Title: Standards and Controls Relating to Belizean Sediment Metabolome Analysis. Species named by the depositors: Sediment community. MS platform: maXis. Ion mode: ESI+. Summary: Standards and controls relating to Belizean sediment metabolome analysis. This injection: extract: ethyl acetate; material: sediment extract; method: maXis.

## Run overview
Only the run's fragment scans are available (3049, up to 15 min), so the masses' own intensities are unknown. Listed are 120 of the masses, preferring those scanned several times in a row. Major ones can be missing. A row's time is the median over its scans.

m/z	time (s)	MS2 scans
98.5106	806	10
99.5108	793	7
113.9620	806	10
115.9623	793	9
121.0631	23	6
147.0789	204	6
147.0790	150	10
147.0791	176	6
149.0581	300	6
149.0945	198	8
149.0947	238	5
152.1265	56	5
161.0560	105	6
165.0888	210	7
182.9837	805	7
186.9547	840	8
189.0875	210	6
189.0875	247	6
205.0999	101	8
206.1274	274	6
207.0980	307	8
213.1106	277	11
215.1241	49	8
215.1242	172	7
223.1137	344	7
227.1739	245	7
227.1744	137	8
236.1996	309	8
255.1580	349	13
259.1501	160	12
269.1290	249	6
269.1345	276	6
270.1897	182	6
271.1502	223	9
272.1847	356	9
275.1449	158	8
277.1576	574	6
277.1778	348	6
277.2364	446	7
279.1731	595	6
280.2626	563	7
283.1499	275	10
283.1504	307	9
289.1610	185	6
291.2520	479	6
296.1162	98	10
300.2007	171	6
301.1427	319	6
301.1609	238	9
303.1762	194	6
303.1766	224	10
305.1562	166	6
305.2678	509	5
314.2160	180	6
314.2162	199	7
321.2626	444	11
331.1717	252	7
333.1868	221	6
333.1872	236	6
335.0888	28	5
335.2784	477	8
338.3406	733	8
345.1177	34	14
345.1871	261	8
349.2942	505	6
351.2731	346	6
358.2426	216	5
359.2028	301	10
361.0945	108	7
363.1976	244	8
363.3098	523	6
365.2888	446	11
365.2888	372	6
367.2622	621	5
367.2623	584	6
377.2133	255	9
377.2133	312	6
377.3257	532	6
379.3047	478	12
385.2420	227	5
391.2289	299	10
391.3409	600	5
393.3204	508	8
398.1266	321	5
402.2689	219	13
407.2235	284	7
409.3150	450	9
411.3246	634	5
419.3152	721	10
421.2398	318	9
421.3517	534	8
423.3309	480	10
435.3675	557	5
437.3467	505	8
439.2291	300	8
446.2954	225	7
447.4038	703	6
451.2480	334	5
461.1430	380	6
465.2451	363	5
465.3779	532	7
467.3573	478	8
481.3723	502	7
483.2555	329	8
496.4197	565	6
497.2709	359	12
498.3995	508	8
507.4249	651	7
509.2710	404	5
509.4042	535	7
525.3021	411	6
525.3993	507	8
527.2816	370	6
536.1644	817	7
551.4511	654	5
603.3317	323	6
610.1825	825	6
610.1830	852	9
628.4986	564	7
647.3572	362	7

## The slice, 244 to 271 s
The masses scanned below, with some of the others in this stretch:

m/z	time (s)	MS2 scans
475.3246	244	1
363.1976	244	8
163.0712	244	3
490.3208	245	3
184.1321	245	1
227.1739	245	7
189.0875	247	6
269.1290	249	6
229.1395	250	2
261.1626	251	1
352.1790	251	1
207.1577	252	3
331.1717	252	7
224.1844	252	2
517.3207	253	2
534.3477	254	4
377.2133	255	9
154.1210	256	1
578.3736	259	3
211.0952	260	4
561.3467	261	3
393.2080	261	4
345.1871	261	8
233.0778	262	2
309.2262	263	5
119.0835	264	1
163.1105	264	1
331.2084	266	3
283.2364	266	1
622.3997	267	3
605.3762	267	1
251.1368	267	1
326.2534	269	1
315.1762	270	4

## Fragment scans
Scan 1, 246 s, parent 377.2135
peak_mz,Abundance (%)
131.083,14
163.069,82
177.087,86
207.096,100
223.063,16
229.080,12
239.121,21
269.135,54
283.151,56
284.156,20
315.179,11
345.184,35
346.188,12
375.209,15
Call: Likely COCN(CO)c1nc(N(COC)COC)nc(N(COC)COC)n1 (C14H28N6O6, [M+H]+).
Peak assignments: 283.151: C13H21N3O4+•; 269.135: C12H19N3O4+•; 229.080: C9H13N2O5+; 207.096: C7H15N2O5+; 177.087: C7H9N6+
Chance of each structure for C14H28N6O6 [M+H]+: COCN(CO)c1nc(N(COC)COC)nc(N(COC)COC)n1, p=75%; COCN(COC)c1nc(N(COC)COC)nc(N(COC)OC)n1, p=5%; other, p=20%

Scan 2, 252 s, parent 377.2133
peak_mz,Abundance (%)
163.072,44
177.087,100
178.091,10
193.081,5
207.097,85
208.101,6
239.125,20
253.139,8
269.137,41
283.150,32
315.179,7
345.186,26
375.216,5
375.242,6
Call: [M+H]+ of C14H28N6O6; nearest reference COCN(CO)c1nc(N(COC)COC)nc(N(COC)COC)n1, or a close isomer.
Peak assignments: 283.150: C11H19N6O3+; 207.097: C8H11N6O+; 177.087: C7H9N6+; 163.072: C6H7N6+

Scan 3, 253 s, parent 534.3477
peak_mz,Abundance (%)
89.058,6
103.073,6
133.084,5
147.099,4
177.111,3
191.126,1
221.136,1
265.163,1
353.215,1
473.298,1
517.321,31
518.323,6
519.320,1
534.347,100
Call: Best ion formula, uncertain: C23H52NO12+. A better scan would help confirm this.

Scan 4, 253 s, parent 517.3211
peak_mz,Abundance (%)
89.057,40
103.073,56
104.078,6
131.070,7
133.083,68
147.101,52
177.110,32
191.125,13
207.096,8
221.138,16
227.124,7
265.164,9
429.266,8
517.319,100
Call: The ion is C23H49O12+. A better scan would help confirm this.

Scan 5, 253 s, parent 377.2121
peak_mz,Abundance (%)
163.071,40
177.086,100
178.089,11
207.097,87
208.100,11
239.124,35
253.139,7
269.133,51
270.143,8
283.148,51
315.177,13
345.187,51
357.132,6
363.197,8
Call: [M+H]+ of C14H28N6O6; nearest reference COCN(CO)c1nc(N(COC)COC)nc(N(COC)COC)n1, or a close isomer.
Peak assignments: 283.148: C11H19N6O3+; 239.124: C11H17N3O3+•; 207.097: C8H11N6O+

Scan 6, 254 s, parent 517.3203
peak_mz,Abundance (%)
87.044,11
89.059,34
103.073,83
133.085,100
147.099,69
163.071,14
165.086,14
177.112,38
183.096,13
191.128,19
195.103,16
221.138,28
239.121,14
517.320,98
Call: The ion is C23H49O12+. A better scan would help confirm this.

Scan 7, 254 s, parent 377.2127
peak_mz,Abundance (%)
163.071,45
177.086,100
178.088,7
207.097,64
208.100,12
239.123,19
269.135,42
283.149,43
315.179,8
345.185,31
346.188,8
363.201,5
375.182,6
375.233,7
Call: Level 3: C14H28N6O6 | [M+H]+ | COCN(COC)c1nc(N(CO)COC)nc(N(COC)COC)n1 or isomer.
Peak assignments: 283.149: C11H19N6O3+; 269.135: C12H19N3O4+•; 239.123: C8H19N2O6+; 177.086: C6H13N2O4+

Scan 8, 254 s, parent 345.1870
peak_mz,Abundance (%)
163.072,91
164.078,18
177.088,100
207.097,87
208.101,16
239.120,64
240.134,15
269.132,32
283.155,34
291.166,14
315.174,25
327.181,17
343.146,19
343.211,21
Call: Best ion formula, uncertain: C13H25N6O5+. This ion alone may not settle the call.
Peak assignments: 207.097: C7H15N2O5+; 177.088: C7H9N6+; 163.072: C6H7N6+

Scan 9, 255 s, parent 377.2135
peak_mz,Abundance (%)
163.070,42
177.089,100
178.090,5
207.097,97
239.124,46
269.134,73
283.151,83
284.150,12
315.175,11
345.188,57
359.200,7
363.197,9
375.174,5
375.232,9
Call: C14H28N6O6, [M+H]+: COCN(CO)c1nc(N(COC)COC)nc(N(COC)COC)n1 or an isomer (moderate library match).
Peak assignments: 269.134: C12H19N3O4+•; 239.124: C11H17N3O3+•; 207.097: C8H11N6O+; 177.089: C9H11N3O+•; 163.070: C5H11N2O4+

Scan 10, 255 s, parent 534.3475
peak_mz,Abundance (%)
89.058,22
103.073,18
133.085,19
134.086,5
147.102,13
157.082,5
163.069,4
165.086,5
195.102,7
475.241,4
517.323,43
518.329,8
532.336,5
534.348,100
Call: Best ion formula, uncertain: C23H52NO12+.

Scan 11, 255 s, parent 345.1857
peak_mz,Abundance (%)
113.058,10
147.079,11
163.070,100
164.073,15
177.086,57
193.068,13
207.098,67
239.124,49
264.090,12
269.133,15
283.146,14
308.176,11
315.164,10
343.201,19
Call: No annotation.

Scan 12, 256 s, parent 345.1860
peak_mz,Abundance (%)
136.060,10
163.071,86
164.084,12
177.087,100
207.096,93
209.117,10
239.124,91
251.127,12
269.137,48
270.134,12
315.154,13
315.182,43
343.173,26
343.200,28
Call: Unknown.

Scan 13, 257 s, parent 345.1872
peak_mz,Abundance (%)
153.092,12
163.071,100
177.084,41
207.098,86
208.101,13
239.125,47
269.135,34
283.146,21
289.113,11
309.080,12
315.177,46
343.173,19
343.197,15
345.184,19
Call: Best ion formula, uncertain: C13H25N6O5+. This ion alone may not settle the call.
Peak assignments: 345.184: precursor; 269.135: C10H17N6O3+ (C3H8O2 lost); 239.125: C11H17N3O3+•; 207.098: C10H13N3O2+•; 163.071: C6H7N6+

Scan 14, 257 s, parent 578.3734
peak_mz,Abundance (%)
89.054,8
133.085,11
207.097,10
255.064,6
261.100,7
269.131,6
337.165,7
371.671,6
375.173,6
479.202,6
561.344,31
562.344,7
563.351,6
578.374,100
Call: The ion is C25H56NO13+. A better scan would help confirm this.

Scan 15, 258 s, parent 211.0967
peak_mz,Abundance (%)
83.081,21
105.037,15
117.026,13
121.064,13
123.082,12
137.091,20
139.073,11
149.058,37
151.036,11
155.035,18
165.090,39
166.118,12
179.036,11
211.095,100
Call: Best ion formula, uncertain: C11H15O4+.

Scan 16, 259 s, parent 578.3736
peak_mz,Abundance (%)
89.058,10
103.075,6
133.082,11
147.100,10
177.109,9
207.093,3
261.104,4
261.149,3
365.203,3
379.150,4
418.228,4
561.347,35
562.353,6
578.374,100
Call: Fragments with one fitting formula: 103.075 C5H11O2+.

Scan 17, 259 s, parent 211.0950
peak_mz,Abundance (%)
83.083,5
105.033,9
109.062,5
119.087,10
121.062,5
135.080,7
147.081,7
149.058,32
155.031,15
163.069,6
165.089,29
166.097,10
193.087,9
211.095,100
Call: Best ion formula, uncertain: C11H15O4+. A better scan would help confirm this.

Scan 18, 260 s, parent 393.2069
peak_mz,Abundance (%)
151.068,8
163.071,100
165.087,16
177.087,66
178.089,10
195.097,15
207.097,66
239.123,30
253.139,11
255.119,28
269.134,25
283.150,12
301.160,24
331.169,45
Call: Tentatively COCOCN(CO)c1nc(N(CO)COC)nc(N(COC)COC)n1 or a related isomer (C14H28N6O7, [M+H]+).
Peak assignments: 331.169: C12H23N6O5+ (C2H6O2 lost); 301.160: C11H21N6O4+ (C3H8O3 lost); 283.150: C11H19N6O3+; 255.119: C11H17N3O4+•; 239.123: C8H19N2O6+; 177.087: C7H9N6+; 165.087: C6H9N6+
Chance of each structure for C14H28N6O7 [M+H]+: COCOCN(CO)c1nc(N(CO)COC)nc(N(COC)COC)n1, p=35%; other, p=65%

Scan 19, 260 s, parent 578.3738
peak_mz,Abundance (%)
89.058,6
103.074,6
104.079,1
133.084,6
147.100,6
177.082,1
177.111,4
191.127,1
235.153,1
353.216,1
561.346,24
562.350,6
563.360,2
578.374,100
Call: [M+NH4]+ of C25H52O13; best candidate, uncertain: COCCOCCOCCOCCOCCOCCOCCOCCOCCOCCOCCOCCO.
Peak assignments: 578.374: precursor; 561.346: C25H53O13+ (NH3 lost); 235.153: C11H23O5+; 191.127: C9H19O4+; 177.111: C8H17O4+; 103.074: C5H11O2+
Chance of each structure for C25H52O13 [M+NH4]+: COCCOCCOCCOCCOCCOCCOCCOCCOCCOCCOCCOCCO, p=52%; other, p=48%

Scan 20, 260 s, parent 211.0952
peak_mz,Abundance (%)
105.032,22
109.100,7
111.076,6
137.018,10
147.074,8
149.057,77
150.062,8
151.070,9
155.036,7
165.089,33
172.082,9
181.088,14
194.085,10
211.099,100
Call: Losses from the precursor: CH2O2 to 165.089. Fragments with one fitting formula: 109.100 C8H13+.

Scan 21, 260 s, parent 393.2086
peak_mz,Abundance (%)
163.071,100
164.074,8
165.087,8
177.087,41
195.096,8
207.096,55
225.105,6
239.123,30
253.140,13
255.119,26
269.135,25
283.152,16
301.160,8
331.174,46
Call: Tentatively COCOCN(CO)c1nc(N(CO)COC)nc(N(COC)COC)n1 or a related isomer (C14H28N6O7, [M+H]+).
Peak assignments: 301.160: C11H21N6O4+ (C3H8O3 lost); 283.152: C13H21N3O4+•; 269.135: C12H19N3O4+•; 255.119: C11H17N3O4+•; 253.140: C12H19N3O3+•; 207.096: C7H15N2O5+; 195.096: C6H15N2O5+; 177.087: C7H9N6+
Chance of each structure for C14H28N6O7 [M+H]+: COCOCN(CO)c1nc(N(CO)COC)nc(N(COC)COC)n1, p=35%; other, p=65%

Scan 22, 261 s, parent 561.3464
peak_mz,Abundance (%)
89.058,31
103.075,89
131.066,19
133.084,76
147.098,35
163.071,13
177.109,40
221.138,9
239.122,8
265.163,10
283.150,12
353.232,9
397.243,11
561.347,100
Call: Comes out with scan 19, and the two masses fit one molecule, C25H52O13, as [M+NH4]+ there and [M+H]+ here. That would make the ion C25H53O13+.

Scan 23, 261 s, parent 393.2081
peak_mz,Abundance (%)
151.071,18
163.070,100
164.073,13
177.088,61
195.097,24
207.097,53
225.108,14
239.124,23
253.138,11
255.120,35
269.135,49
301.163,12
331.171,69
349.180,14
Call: Tentatively COCOCN(CO)c1nc(N(CO)COC)nc(N(COC)COC)n1 or a related isomer (C14H28N6O7, [M+H]+).
Peak assignments: 349.180: C12H25N6O6+ (C2H4O lost); 331.171: C12H23N6O5+ (C2H6O2 lost); 269.135: C12H19N3O4+•; 255.120: C11H17N3O4+•; 253.138: C9H21N2O6+; 239.124: C11H17N3O3+•; 195.097: C7H11N6O+; 163.070: C5H11N2O4+
Chance of each structure for C14H28N6O7 [M+H]+: COCOCN(CO)c1nc(N(CO)COC)nc(N(COC)COC)n1, p=35%; other, p=65%

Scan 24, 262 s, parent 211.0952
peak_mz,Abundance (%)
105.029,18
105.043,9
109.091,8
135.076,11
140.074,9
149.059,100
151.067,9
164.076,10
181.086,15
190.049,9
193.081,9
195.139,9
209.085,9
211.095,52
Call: Likely 2-(2-Hydroxyethoxy)ethyl benzoate, O=C(OCCOCCO)c1ccccc1 (C11H14O4, [M+H]+). A better scan would help confirm this.
Peak assignments: 211.095: precursor; 181.086: C10H13O3+ (CH2O lost); 149.059: C9H9O2+ (C2H6O2 lost)
Chance of each structure for C11H14O4 [M+H]+: 2-(2-Hydroxyethoxy)ethyl benzoate, O=C(OCCOCCO)c1ccccc1, p=71%; other, p=29%

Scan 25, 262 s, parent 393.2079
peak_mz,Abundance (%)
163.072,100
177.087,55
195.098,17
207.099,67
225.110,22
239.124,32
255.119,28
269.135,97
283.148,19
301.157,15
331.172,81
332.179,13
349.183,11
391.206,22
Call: Tentatively COCOCN(CO)c1nc(N(CO)COC)nc(N(COC)COC)n1 or a related isomer (C14H28N6O7, [M+H]+).
Peak assignments: 269.135: C12H19N3O4+•; 255.119: C11H17N3O4+•; 207.099: C10H13N3O2+•; 195.098: C7H11N6O+; 163.072: C6H7N6+
Chance of each structure for C14H28N6O7 [M+H]+: COCOCN(CO)c1nc(N(CO)COC)nc(N(COC)COC)n1, p=35%; other, p=65%

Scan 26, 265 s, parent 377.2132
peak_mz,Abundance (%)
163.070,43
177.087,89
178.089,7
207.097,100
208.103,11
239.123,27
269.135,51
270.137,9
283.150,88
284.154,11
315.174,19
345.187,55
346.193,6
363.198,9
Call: Level 3: C14H28N6O6 | [M+H]+ | COCN(CO)c1nc(N(COC)COC)nc(N(COC)COC)n1 or isomer.
Peak assignments: 283.150: C11H19N6O3+; 269.135: C12H19N3O4+•; 239.123: C8H19N2O6+; 207.097: C8H11N6O+; 163.070: C5H11N2O4+

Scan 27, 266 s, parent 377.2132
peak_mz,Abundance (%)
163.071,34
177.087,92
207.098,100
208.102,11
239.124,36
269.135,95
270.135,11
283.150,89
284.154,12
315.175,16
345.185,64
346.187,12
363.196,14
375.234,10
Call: [M+H]+ of C14H28N6O6; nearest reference COCN(CO)c1nc(N(COC)COC)nc(N(COC)COC)n1, or a close isomer.
Peak assignments: 283.150: C11H19N6O3+; 269.135: C12H19N3O4+•; 207.098: C8H11N6O+; 177.087: C7H9N6+

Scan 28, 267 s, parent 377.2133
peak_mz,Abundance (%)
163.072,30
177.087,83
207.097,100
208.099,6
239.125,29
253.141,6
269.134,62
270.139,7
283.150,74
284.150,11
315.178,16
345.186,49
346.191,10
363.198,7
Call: [M+H]+ of C14H28N6O6; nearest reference COCN(CO)c1nc(N(COC)COC)nc(N(COC)COC)n1, or a close isomer.
Peak assignments: 283.150: C11H19N6O3+; 269.134: C12H19N3O4+•; 239.125: C11H17N3O3+•; 207.097: C8H11N6O+; 177.087: C7H9N6+; 163.072: C6H7N6+

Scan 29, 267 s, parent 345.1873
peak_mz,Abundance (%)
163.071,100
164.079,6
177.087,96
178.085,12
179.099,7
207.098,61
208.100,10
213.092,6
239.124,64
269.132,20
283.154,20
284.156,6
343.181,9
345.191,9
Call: Best ion formula, uncertain: C13H25N6O5+. This ion alone may not settle the call.
Peak assignments: 207.098: C10H13N3O2+•; 178.085: C10H12NO2+; 177.087: C7H9N6+

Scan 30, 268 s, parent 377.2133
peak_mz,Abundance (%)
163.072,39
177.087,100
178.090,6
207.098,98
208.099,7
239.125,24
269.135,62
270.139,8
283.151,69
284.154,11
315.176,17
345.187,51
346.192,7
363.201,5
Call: Level 3: C14H28N6O6 | [M+H]+ | COCN(CO)c1nc(N(COC)COC)nc(N(COC)COC)n1 or isomer.
Peak assignments: 283.151: C13H21N3O4+•; 269.135: C12H19N3O4+•; 239.125: C11H17N3O3+•; 207.098: C8H11N6O+; 177.087: C7H9N6+; 163.072: C6H7N6+

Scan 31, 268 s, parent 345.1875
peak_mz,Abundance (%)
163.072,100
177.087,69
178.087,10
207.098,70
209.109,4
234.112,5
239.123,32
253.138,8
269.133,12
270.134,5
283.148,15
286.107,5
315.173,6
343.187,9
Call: Best ion formula, uncertain: C13H25N6O5+. This ion alone may not settle the call.
Peak assignments: 269.133: C10H17N6O3+ (C3H8O2 lost); 239.123: C9H15N6O2+; 207.098: C10H13N3O2+•; 177.087: C7H9N6+; 163.072: C6H7N6+

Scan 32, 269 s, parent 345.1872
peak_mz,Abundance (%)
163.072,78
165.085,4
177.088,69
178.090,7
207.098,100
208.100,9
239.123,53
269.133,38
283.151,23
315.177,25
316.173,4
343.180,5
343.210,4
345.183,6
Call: Unknown.

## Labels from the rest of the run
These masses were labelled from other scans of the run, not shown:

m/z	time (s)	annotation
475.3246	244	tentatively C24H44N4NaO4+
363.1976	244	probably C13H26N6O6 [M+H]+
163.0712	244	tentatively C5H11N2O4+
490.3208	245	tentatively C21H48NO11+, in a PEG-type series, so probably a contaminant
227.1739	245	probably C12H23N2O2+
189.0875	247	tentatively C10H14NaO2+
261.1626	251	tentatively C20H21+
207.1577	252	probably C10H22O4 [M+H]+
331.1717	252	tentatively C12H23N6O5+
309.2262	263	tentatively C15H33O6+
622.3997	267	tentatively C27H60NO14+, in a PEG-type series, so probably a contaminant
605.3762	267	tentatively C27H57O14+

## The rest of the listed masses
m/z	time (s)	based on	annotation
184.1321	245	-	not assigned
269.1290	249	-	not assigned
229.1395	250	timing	probably [M+Na]+ of the molecule that gives 207.1577 (C10H22O4)
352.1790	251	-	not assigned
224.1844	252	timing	probably [M+NH4]+ of the molecule that gives 207.1577 (C10H22O4)
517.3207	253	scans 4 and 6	probably C23H49O12+
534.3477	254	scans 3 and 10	tentatively C23H52NO12+, in a PEG-type series, so probably a contaminant
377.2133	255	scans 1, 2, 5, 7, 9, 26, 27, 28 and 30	likely COCN(CO)c1nc(N(COC)COC)nc(N(COC)COC)n1, C14H28N6O6 [M+H]+, usually a lab contaminant
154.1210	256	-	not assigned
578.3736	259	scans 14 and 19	tentatively COCCOCCOCCOCCOCCOCCOCCOCCOCCOCCOCCOCCO, C25H52O13 [M+NH4]+, usually a lab contaminant
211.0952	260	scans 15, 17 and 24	likely 2-(2-Hydroxyethoxy)ethyl benzoate, C11H14O4 [M+H]+, usually a lab contaminant
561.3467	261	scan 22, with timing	probably [M+H]+ of the molecule that gives 578.3736 (tentatively COCCOCCOCCOCCOCCOCCOCCOCCOCCOCCOCCOCCO), usually a lab contaminant
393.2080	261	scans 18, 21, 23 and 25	tentatively COCOCN(CO)c1nc(N(CO)COC)nc(N(COC)COC)n1 or an isomer, C14H28N6O7 [M+H]+, usually a lab contaminant
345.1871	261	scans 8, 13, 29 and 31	tentatively C13H25N6O5+
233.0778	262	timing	probably [M+Na]+ of the molecule that gives 211.0952 (likely 2-(2-Hydroxyethoxy)ethyl benzoate), usually a lab contaminant
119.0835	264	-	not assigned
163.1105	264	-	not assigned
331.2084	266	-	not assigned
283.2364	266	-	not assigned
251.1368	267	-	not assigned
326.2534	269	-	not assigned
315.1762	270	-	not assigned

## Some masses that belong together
- At 252 s, 3 masses probably come from one molecule, C10H22O4: 207.1577 [M+H]+, 229.1395 [M+Na]+ and 224.1844 [M+NH4]+.
- At 259 s, 2 masses probably come from one molecule, tentatively COCCOCCOCCOCCOCCOCCOCCOCCOCCOCCOCCOCCO (C25H52O13), usually a lab contaminant: 578.3736 [M+NH4]+ and 561.3467 [M+H]+.
- At 260 s, 2 masses probably come from one molecule, likely 2-(2-Hydroxyethoxy)ethyl benzoate (C11H14O4), usually a lab contaminant: 211.0952 [M+H]+ and 233.0778 [M+Na]+.